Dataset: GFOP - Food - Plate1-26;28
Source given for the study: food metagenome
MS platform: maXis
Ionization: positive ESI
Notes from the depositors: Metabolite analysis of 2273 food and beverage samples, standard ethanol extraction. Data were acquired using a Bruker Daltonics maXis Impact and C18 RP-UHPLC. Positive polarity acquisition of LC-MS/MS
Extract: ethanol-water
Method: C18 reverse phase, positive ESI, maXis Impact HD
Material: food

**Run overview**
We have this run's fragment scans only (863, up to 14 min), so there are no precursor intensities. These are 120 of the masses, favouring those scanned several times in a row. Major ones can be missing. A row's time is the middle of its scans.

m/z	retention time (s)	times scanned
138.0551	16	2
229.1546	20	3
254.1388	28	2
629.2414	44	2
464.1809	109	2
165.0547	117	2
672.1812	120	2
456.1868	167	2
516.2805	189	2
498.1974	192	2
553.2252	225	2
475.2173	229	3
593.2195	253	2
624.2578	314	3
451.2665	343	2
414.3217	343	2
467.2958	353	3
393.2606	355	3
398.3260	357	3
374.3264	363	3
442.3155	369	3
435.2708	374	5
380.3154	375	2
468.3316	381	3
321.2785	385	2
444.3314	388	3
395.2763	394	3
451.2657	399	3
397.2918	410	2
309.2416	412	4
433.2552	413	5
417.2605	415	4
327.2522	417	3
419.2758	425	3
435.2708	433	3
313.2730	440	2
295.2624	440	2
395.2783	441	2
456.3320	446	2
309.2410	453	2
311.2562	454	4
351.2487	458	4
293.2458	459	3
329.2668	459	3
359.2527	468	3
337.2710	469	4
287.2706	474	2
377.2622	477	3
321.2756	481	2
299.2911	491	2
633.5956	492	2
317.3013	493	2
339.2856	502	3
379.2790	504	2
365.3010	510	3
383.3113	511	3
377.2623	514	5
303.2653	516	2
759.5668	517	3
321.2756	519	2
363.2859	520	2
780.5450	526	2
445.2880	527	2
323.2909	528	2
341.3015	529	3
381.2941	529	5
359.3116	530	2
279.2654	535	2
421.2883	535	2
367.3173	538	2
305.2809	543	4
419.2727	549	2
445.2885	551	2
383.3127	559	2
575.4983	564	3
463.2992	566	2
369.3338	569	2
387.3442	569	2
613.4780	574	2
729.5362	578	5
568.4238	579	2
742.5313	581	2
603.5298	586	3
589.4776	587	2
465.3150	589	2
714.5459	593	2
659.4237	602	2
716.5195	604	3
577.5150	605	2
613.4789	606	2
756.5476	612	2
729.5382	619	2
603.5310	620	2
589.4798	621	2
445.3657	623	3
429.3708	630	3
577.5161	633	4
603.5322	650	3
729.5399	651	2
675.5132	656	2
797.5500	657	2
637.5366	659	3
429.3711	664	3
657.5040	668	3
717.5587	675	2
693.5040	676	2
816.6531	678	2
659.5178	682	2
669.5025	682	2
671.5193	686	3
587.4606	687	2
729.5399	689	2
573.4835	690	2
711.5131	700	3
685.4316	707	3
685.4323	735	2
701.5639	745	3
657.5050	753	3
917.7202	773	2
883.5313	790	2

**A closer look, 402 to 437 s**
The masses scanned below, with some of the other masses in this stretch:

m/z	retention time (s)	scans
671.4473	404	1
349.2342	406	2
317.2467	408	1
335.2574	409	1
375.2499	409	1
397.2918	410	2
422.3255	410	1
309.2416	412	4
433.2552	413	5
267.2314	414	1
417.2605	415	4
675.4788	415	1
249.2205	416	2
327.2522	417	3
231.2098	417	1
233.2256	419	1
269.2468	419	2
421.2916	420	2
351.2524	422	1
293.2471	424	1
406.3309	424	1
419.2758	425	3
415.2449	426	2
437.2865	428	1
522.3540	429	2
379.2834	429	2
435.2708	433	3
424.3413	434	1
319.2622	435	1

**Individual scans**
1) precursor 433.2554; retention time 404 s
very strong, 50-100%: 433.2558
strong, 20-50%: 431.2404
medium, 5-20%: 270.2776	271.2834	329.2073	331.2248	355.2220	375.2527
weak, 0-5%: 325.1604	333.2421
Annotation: Ion C23H38NaO6+, likely [M+Na]+ of C23H38O6; structure open. A better scan would help confirm this. Confidence 0.90.
Assigned peaks:
- m/z 325.1604 C15H26NaO6+
- m/z 329.2073 C19H30NaO3+
- m/z 355.2220 C21H32NaO3+ loss of C2H6O3
- m/z 433.2558 precursor

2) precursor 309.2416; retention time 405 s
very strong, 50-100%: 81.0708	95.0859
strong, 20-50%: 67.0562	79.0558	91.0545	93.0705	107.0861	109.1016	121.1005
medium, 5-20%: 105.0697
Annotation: Best ion formula, uncertain: C19H33O3+. Confidence 0.80.
Assigned peaks:
- m/z 79.0558 C6H7+
- m/z 81.0708 C6H9+
- m/z 91.0545 C7H7+
- m/z 93.0705 C7H9+
- m/z 95.0859 C7H11+
- m/z 105.0697 C8H9+
- m/z 107.0861 C8H11+
- m/z 109.1016 C8H13+
- m/z 121.1005 C9H13+

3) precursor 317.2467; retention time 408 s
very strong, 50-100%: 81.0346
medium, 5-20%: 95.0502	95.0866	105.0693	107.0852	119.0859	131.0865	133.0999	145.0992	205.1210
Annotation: Ion formula C21H33O2+; adduct and structure open. Another ion of the same compound would help confirm this. Confidence 0.95.
Assigned peaks:
- m/z 81.0346 C5H5O+
- m/z 95.0502 C6H7O+
- m/z 95.0866 C7H11+
- m/z 105.0693 C8H9+
- m/z 107.0852 C8H11+
- m/z 119.0859 C9H11+
- m/z 131.0865 C10H11+
- m/z 133.0999 C10H13+
- m/z 205.1210 C13H17O2+

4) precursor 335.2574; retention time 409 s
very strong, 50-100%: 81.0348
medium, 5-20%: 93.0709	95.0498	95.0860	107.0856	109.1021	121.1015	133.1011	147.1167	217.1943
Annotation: Ion formula C21H35O3+; adduct and structure open. Confidence 0.99.
Assigned peaks:
- m/z 81.0348 C5H5O+
- m/z 93.0709 C7H9+
- m/z 95.0498 C6H7O+
- m/z 95.0860 C7H11+
- m/z 107.0856 C8H11+
- m/z 109.1021 C8H13+
- m/z 121.1015 C9H13+
- m/z 133.1011 C10H13+
- m/z 147.1167 C11H15+
- m/z 217.1943 C16H25+

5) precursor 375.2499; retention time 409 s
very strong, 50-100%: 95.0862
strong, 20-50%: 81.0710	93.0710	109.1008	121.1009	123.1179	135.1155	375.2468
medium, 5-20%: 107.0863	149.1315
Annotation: Ion formula C23H35O4+; adduct and structure open. Confidence 0.98. Likely class: Prenol lipids.
Assigned peaks:
- m/z 81.0710 C6H9+
- m/z 93.0710 C7H9+
- m/z 95.0862 C7H11+
- m/z 107.0863 C8H11+
- m/z 109.1008 C8H13+
- m/z 121.1009 C9H13+
- m/z 123.1179 C9H15+
- m/z 135.1155 C10H15+
- m/z 149.1315 C11H17+

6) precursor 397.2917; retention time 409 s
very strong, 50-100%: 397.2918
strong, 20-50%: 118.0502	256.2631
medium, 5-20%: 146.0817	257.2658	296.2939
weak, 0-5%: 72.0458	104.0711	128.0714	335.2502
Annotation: By mass alone: 104.0711 C4H10NO2+, 72.0458 C3H6NO+.

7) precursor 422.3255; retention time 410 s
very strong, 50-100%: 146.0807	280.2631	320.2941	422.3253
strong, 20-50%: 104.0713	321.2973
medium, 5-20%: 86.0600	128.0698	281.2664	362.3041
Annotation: Ion formula C25H44NO4+; adduct and structure open. A better scan would help confirm this. Confidence 0.98.
Assigned peaks:
- m/z 86.0600 C4H8NO+
- m/z 104.0713 C4H10NO2+
- m/z 128.0698 C6H10NO2+
- m/z 146.0807 C6H12NO3+
- m/z 280.2631 C18H34NO+
- m/z 320.2941 C21H38NO+
- m/z 362.3041 C23H40NO2+ loss of C2H4O2
- m/z 422.3253 precursor

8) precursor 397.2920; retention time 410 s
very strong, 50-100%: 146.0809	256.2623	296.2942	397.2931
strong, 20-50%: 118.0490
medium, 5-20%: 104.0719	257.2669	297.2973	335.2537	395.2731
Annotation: By mass alone: 146.0809 C6H12NO3+, 118.0490 C4H8NO3+, 104.0719 C4H10NO2+.

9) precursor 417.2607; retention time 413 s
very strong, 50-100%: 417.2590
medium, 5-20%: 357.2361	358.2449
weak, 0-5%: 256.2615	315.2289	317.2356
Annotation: Ion formula C23H38NaO5+; adduct and structure open. A better scan would help confirm this.

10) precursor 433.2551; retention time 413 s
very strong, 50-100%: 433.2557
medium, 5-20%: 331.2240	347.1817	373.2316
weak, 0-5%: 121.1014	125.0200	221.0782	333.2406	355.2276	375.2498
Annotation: Best ion formula, uncertain: C23H38NaO6+. Confidence 0.61.
Assigned peaks:
- m/z 121.1014 C9H13+
- m/z 125.0200 C4H6NaO3+
- m/z 221.0782 C10H14NaO4+
- m/z 373.2316 C21H34NaO4+ loss of C2H4O2
- m/z 433.2557 precursor
Chance of each structure for C23H38O6 [M+Na]+:
- COC1CCC2(C)OCC(C)C3CC(C)C(OC(C)=O)C4C(CC1(C)O)OC2C34: 0.13
- other: 0.87

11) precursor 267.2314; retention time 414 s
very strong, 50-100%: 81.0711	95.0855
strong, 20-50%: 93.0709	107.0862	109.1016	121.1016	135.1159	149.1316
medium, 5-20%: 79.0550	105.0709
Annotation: Ion formula C17H31O2+; adduct and structure open. Confidence 0.99.
Assigned peaks:
- m/z 79.0550 C6H7+
- m/z 81.0711 C6H9+
- m/z 93.0709 C7H9+
- m/z 95.0855 C7H11+
- m/z 105.0709 C8H9+
- m/z 107.0862 C8H11+
- m/z 109.1016 C8H13+
- m/z 121.1016 C9H13+
- m/z 135.1159 C10H15+
- m/z 149.1316 C11H17+

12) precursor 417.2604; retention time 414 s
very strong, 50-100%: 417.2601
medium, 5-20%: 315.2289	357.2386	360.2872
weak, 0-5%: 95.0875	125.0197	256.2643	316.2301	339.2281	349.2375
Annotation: Ion formula C23H38NaO5+; adduct and structure open. A better scan would help confirm this. Confidence 0.91.
Assigned peaks:
- m/z 125.0197 C4H6NaO3+
- m/z 339.2281 C21H32NaO2+ loss of C2H6O3
- m/z 357.2386 C21H34NaO3+ loss of C2H4O2
- m/z 417.2601 precursor
Chance of each structure for C23H38O5 [M+Na]+:
- CC(=O)OC1CC2C3CCC4CC(O)C(O)CC4(C)C3CCC2(C)C1C(C)O: 0.06
- COC(=O)CC(C)CCC1(C)C(C)CCC2(C)C(CO)=CC(OC(C)=O)CC21 (in silico): 0.05
- other: 0.89

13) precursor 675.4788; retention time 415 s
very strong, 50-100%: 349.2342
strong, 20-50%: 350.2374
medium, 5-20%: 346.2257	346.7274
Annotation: Best ion formula, uncertain: C38H68NaO8+. Confidence 0.64.

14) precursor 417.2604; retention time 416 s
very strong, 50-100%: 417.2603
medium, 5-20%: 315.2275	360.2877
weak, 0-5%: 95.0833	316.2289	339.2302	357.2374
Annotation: Ion C23H38NaO5+, likely [M+Na]+ of C23H38O5; structure open. A better scan would help confirm this. Confidence 0.90.
Assigned peaks:
- m/z 315.2275 C19H32NaO2+
- m/z 357.2374 C21H34NaO3+ loss of C2H4O2
- m/z 417.2603 precursor

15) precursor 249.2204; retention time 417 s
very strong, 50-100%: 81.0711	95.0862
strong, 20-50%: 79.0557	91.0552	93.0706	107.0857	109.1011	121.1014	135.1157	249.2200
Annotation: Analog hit: FA 16:1 | [M+H-H2O]+ | delta +12.0000 | +C. Ion formula C17H29O+.
Assigned peaks:
- m/z 79.0557 C6H7+
- m/z 81.0711 C6H9+
- m/z 91.0552 C7H7+
- m/z 93.0706 C7H9+
- m/z 95.0862 C7H11+
- m/z 107.0857 C8H11+
- m/z 109.1011 C8H13+
- m/z 121.1014 C9H13+
- m/z 135.1157 C10H15+
- m/z 249.2200 precursor

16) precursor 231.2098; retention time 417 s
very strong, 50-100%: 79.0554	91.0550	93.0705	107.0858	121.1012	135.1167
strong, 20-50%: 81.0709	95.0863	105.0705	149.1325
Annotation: Ion formula C17H27+; adduct and structure open. Confidence 1.00.
Assigned peaks:
- m/z 79.0554 C6H7+
- m/z 81.0709 C6H9+
- m/z 91.0550 C7H7+
- m/z 93.0705 C7H9+
- m/z 95.0863 C7H11+
- m/z 105.0705 C8H9+
- m/z 107.0858 C8H11+
- m/z 121.1012 C9H13+
- m/z 135.1167 C10H15+ loss of C7H12
- m/z 149.1325 C11H17+ loss of C6H10
Chance of each structure for C17H28O [M+H-H2O]+:
- OC1(C2CCC3CCCCC3C2)C2CCCCC21: 0.11
- 8-(cyclohepten-1-yl)spiro[4.5]decan-8-ol, OC1(C2=CCCCCC2)CCC2(CCCC2)CC1: 0.05
- di(cycloocten-1-yl)methanol, OC(C1=CCCCCCC1)C1=CCCCCCC1: 0.04
- other: 0.80

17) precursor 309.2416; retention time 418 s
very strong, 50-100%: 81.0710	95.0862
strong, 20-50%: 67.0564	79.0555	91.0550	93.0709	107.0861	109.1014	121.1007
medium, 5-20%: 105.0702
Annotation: Ion formula C19H33O3+; adduct and structure open. Confidence 1.00.
Assigned peaks:
- m/z 79.0555 C6H7+
- m/z 81.0710 C6H9+
- m/z 91.0550 C7H7+
- m/z 93.0709 C7H9+
- m/z 95.0862 C7H11+
- m/z 105.0702 C8H9+
- m/z 107.0861 C8H11+
- m/z 109.1014 C8H13+
- m/z 121.1007 C9H13+
Chance of each structure for C19H34O4 [M+H-H2O]+:
- Avocadyne Acetate, C#CCCCCCCCCCCCC(O)CC(O)COC(C)=O: 0.11
- other: 0.89

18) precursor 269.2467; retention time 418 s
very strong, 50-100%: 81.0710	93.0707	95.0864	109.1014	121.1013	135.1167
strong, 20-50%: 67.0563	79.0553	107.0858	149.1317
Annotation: Ion formula C17H33O2+; adduct and structure open. Confidence 1.00.
Assigned peaks:
- m/z 79.0553 C6H7+
- m/z 81.0710 C6H9+
- m/z 93.0707 C7H9+
- m/z 95.0864 C7H11+
- m/z 107.0858 C8H11+
- m/z 109.1014 C8H13+
- m/z 121.1013 C9H13+
- m/z 135.1167 C10H15+

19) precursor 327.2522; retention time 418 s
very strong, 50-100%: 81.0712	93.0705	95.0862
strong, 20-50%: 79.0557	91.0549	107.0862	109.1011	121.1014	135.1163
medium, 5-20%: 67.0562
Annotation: Ion C19H35O4+, likely [M+H]+ of C19H34O4; structure open. Confidence 0.80. Likely class: Fatty Acyls.
Assigned peaks:
- m/z 79.0557 C6H7+
- m/z 81.0712 C6H9+
- m/z 91.0549 C7H7+
- m/z 93.0705 C7H9+
- m/z 95.0862 C7H11+
- m/z 107.0862 C8H11+
- m/z 109.1011 C8H13+
- m/z 121.1014 C9H13+
- m/z 135.1163 C10H15+

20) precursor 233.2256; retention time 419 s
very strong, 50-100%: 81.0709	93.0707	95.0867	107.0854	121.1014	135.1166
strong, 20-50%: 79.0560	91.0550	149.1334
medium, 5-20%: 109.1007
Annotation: Ion formula C17H29+; adduct and structure open. Confidence 1.00.
Assigned peaks:
- m/z 81.0709 C6H9+
- m/z 91.0550 C7H7+
- m/z 93.0707 C7H9+
- m/z 95.0867 C7H11+
- m/z 107.0854 C8H11+
- m/z 109.1007 C8H13+
- m/z 121.1014 C9H13+
- m/z 135.1166 C10H15+ loss of C7H14
- m/z 149.1334 C11H17+ loss of C6H12

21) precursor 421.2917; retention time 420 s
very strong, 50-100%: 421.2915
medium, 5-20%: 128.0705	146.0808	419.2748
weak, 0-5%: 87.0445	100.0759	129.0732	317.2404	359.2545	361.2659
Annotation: By mass alone: 146.0808 C6H12NO3+, 87.0445 C4H7O2+. Ranked ion formulas (unconfirmed): C20H41N2O7+ 0.14.

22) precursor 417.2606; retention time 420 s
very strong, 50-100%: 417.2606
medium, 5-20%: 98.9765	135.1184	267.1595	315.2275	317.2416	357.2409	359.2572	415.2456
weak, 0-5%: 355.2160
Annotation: Best ion formula, uncertain: C23H38NaO5+.

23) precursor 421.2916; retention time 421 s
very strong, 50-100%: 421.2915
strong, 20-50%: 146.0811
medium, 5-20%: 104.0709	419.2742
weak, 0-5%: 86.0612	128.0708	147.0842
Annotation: By mass alone: 146.0811 C6H12NO3+, 104.0709 C4H10NO2+, 86.0612 C4H8NO+. Ranked ion formulas (unconfirmed): C20H41N2O7+ 0.46.

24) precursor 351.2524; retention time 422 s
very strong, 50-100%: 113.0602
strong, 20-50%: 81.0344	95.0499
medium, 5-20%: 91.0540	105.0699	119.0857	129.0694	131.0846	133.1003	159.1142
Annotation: Ion C21H35O4+, likely [M+H]+ of C21H34O4; structure open. Confidence 0.71.
Assigned peaks:
- m/z 81.0344 C5H5O+
- m/z 91.0540 C7H7+
- m/z 95.0499 C6H7O+
- m/z 105.0699 C8H9+
- m/z 113.0602 C6H9O2+
- m/z 119.0857 C9H11+
- m/z 129.0694 C10H9+
- m/z 131.0846 C10H11+
- m/z 133.1003 C10H13+

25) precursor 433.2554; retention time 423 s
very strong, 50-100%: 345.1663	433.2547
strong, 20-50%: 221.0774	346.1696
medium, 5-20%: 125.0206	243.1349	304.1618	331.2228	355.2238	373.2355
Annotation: Ion C23H38NaO6+, likely [M+Na]+ of C23H38O6; structure open. A better scan would help confirm this. Confidence 0.87.
Assigned peaks:
- m/z 125.0206 C4H6NaO3+
- m/z 221.0774 C10H14NaO4+
- m/z 243.1349 C14H20NaO2+
- m/z 331.2228 C19H32NaO3+
- m/z 345.1663 C18H26NaO5+ loss of C5H12O
- m/z 373.2355 C21H34NaO4+ loss of C2H4O2
- m/z 433.2547 precursor

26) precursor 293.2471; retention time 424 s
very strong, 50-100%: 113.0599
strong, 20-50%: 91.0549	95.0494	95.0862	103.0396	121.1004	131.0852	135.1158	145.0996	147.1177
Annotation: Ion C19H33O2+, likely [M+H]+ of C19H32O2; structure open. Confidence 0.70.
Assigned peaks:
- m/z 91.0549 C7H7+
- m/z 95.0494 C6H7O+
- m/z 95.0862 C7H11+
- m/z 113.0599 C6H9O2+
- m/z 121.1004 C9H13+
- m/z 131.0852 C10H11+
- m/z 135.1158 C10H15+
- m/z 145.0996 C11H13+
- m/z 147.1177 C11H15+

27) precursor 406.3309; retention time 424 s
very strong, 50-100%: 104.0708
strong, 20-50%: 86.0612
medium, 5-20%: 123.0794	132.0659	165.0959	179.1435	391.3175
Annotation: Best ion formula, uncertain: C25H44NO3+. Confidence 0.83.
Assigned peaks:
- m/z 86.0612 C4H8NO+
- m/z 104.0708 C4H10NO2+
- m/z 123.0794 C8H11O+
- m/z 132.0659 C5H10NO3+
- m/z 179.1435 C12H19O+
Chance of each structure for C25H43NO3 [M+H]+:
- CCOc1ccc(CNCCC(CCC(C)C)C2CCOC(C)(C)C2)cc1OC: 0.09
- CCOc1ccc(CNCCC2(CCC(C)C)CCOC(C(C)C)C2)cc1OC: 0.04
- Minaxolone, CCOC1CC2(C)C(CCC3C4CCC(C(C)=O)C4(C)CC(N(C)C)C32)CC1O: 0.04
- other: 0.83

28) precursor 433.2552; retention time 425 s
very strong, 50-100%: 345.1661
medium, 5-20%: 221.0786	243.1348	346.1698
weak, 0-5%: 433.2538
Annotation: Ion C23H38NaO6+, likely [M+Na]+ of C23H38O6; structure open. A better scan would help confirm this. Confidence 0.87.
Assigned peaks:
- m/z 243.1348 C14H20NaO2+
- m/z 345.1661 C18H26NaO5+ loss of C5H12O
- m/z 433.2538 precursor

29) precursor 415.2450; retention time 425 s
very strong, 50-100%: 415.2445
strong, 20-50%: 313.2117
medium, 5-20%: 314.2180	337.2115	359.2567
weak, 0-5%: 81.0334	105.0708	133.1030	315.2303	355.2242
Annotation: Ion C23H36NaO5+, likely [M+Na]+ of C23H36O5; structure open. Confidence 0.83.
Assigned peaks:
- m/z 81.0334 C5H5O+
- m/z 105.0708 C8H9+
- m/z 313.2117 C19H30NaO2+
- m/z 337.2115 C21H30NaO2+ loss of C2H6O3
- m/z 355.2242 C21H32NaO3+ loss of C2H4O2
- m/z 415.2445 precursor

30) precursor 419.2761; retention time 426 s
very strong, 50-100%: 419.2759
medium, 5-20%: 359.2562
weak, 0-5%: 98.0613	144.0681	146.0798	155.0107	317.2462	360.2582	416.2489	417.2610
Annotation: Ion C23H40NaO5+, likely [M+Na]+ of C23H40O5; structure open. Confidence 0.93.
Assigned peaks:
- m/z 359.2562 C21H36NaO3+ loss of C2H4O2
- m/z 419.2759 precursor
Chance of each structure for C23H40O5 [M+Na]+:
- CCCCCC=CCC=CCCCCCCCC(=O)C(O)C(O)COC(C)=O: 0.04
- COC(=O)CC(C)CCC1C(C)(O)CC(OC(C)=O)C2C(C)(C)CCCC21C: 0.04
- CC(=O)OC(CO)C(O)(CO)C1CC2C(C)(CCC3C(C)(C)CCCC32C)C1 (in silico): 0.04
- other: 0.88

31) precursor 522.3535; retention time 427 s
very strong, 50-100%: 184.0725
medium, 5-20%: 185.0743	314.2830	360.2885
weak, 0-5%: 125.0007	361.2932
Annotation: Ion formula C26H53NO7P+; adduct and structure open. Confidence 0.97. Likely class: Glycerophospholipids. A better scan would help confirm this.
Assigned peaks:
- m/z 125.0007 C2H6O4P+
- m/z 184.0725 C5H15NO4P+
- m/z 360.2885 C23H38NO2+

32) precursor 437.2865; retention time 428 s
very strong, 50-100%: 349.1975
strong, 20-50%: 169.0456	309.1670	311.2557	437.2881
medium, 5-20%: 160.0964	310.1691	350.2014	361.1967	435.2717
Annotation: Best ion formula, uncertain: C23H42NaO6+. Another ion of the same compound would help confirm this. Confidence 0.89.
Assigned peaks:
- m/z 169.0456 C6H10NaO4+
- m/z 309.1670 C15H26NaO5+
- m/z 349.1975 C18H30NaO5+ loss of C5H12O
- m/z 437.2881 precursor

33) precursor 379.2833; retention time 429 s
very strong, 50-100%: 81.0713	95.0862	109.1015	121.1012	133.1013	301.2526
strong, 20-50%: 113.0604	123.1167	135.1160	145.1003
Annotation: Level 3: related to MG 18:3, with +C2H2 (+26.0157 Da). Likely C23H38O4, observed as [M+H]+. Treat the relationship as a lead only.
Assigned peaks:
- m/z 81.0713 C6H9+
- m/z 95.0862 C7H11+
- m/z 109.1015 C8H13+
- m/z 121.1012 C9H13+
- m/z 123.1167 C9H15+
- m/z 133.1013 C10H13+
- m/z 135.1160 C10H15+
- m/z 145.1003 C11H13+

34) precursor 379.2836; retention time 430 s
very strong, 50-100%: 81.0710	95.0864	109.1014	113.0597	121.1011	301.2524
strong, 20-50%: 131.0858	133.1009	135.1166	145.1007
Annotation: Ion C23H39O4+, likely [M+H]+ of C23H38O4; structure open. Confidence 0.82.
Assigned peaks:
- m/z 81.0710 C6H9+
- m/z 95.0864 C7H11+
- m/z 109.1014 C8H13+
- m/z 113.0597 C6H9O2+
- m/z 121.1011 C9H13+
- m/z 131.0858 C10H11+
- m/z 133.1009 C10H13+
- m/z 135.1166 C10H15+
- m/z 145.1007 C11H13+
- m/z 301.2524 C21H33O+ loss of C2H6O3
Chance of each structure for C23H38O4 [M+H]+:
- Persenone A, CCCCCC=CCC=CCCCCCC=CC(=O)CC(O)COC(C)=O: 0.18
- other: 0.82

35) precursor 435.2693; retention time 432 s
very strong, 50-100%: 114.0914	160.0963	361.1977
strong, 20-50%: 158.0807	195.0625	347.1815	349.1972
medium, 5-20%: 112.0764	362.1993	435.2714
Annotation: Best ion formula, uncertain: C23H40NaO6+. A better scan would help confirm this.

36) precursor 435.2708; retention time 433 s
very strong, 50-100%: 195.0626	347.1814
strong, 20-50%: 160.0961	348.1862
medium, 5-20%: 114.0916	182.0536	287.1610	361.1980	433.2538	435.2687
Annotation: Ion C23H40NaO6+, likely [M+Na]+ of C23H40O6; structure open. Confidence 0.71.
Assigned peaks:
- m/z 195.0626 C8H12NaO4+
- m/z 287.1610 C16H24NaO3+
- m/z 347.1814 C18H28NaO5+ loss of C5H12O
- m/z 361.1980 C19H30NaO5+ loss of C4H10O
- m/z 435.2687 precursor

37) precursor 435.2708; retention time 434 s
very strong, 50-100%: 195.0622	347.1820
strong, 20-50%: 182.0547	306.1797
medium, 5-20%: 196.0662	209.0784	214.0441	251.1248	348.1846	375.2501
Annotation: Best ion formula, uncertain: C23H40NaO6+. A better scan would help confirm this. Confidence 0.72.
Assigned peaks:
- m/z 195.0622 C8H12NaO4+
- m/z 209.0784 C9H14NaO4+
- m/z 251.1248 C12H20NaO4+
- m/z 347.1820 C18H28NaO5+ loss of C5H12O
- m/z 375.2501 C21H36NaO4+ loss of C2H4O2

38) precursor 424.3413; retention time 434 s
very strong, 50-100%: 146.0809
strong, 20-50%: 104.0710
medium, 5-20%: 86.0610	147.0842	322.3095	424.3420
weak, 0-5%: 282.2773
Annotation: Ion formula C25H46NO4+; adduct and structure open. A better scan would help confirm this. Confidence 0.94.
Assigned peaks:
- m/z 86.0610 C4H8NO+
- m/z 104.0710 C4H10NO2+
- m/z 146.0809 C6H12NO3+
- m/z 282.2773 C18H36NO+
- m/z 322.3095 C21H40NO+
- m/z 424.3420 precursor

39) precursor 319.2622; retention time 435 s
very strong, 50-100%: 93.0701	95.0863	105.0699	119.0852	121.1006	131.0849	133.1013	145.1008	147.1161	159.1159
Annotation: Tentatively the lipid FA 21:4 (C21H34O2, [M+H]+). Confidence 0.52.
Assigned peaks:
- m/z 93.0701 C7H9+
- m/z 95.0863 C7H11+
- m/z 105.0699 C8H9+
- m/z 119.0852 C9H11+
- m/z 121.1006 C9H13+
- m/z 131.0849 C10H11+
- m/z 133.1013 C10H13+
- m/z 145.1008 C11H13+
- m/z 147.1161 C11H15+
- m/z 159.1159 C12H15+

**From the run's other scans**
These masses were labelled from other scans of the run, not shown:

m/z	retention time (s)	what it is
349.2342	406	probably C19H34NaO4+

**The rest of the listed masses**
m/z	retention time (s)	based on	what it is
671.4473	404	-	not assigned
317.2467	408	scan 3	probably C21H33O2+
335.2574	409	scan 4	C21H35O3+
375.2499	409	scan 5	C23H35O4+
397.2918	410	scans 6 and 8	not assigned
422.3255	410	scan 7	probably C25H44NO4+
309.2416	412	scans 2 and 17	tentatively C19H33O3+
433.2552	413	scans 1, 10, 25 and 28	probably C23H38O6 [M+Na]+
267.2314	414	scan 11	C17H31O2+
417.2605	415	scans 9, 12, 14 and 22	probably C23H38O5 [M+Na]+
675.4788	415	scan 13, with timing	probably [2M+Na]+ of the molecule that gives 327.2522 (C19H34O4)
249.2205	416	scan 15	C17H29O+
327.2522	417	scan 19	probably C19H34O4 [M+H]+
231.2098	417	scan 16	C17H27+
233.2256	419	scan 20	C17H29+
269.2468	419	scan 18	C17H33O2+
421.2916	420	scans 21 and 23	not assigned
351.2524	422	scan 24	probably C21H34O4 [M+H]+
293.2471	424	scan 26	probably C19H32O2 [M+H]+
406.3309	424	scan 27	tentatively C25H44NO3+
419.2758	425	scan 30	probably C23H40O5 [M+Na]+
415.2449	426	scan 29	probably C23H36O5 [M+Na]+
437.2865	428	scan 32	tentatively C23H42NaO6+
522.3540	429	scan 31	probably C26H53NO7P+
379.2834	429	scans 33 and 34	probably C23H38O4 [M+H]+
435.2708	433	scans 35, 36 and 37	probably C23H40O6 [M+Na]+
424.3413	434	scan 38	probably C25H46NO4+
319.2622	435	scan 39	tentatively FA 21:4, C21H34O2 [M+H]+

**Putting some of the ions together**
- At 417 s, 2 masses probably come from one molecule, C19H34O4: 327.2522 [M+H]+ and 675.4788 [2M+Na]+.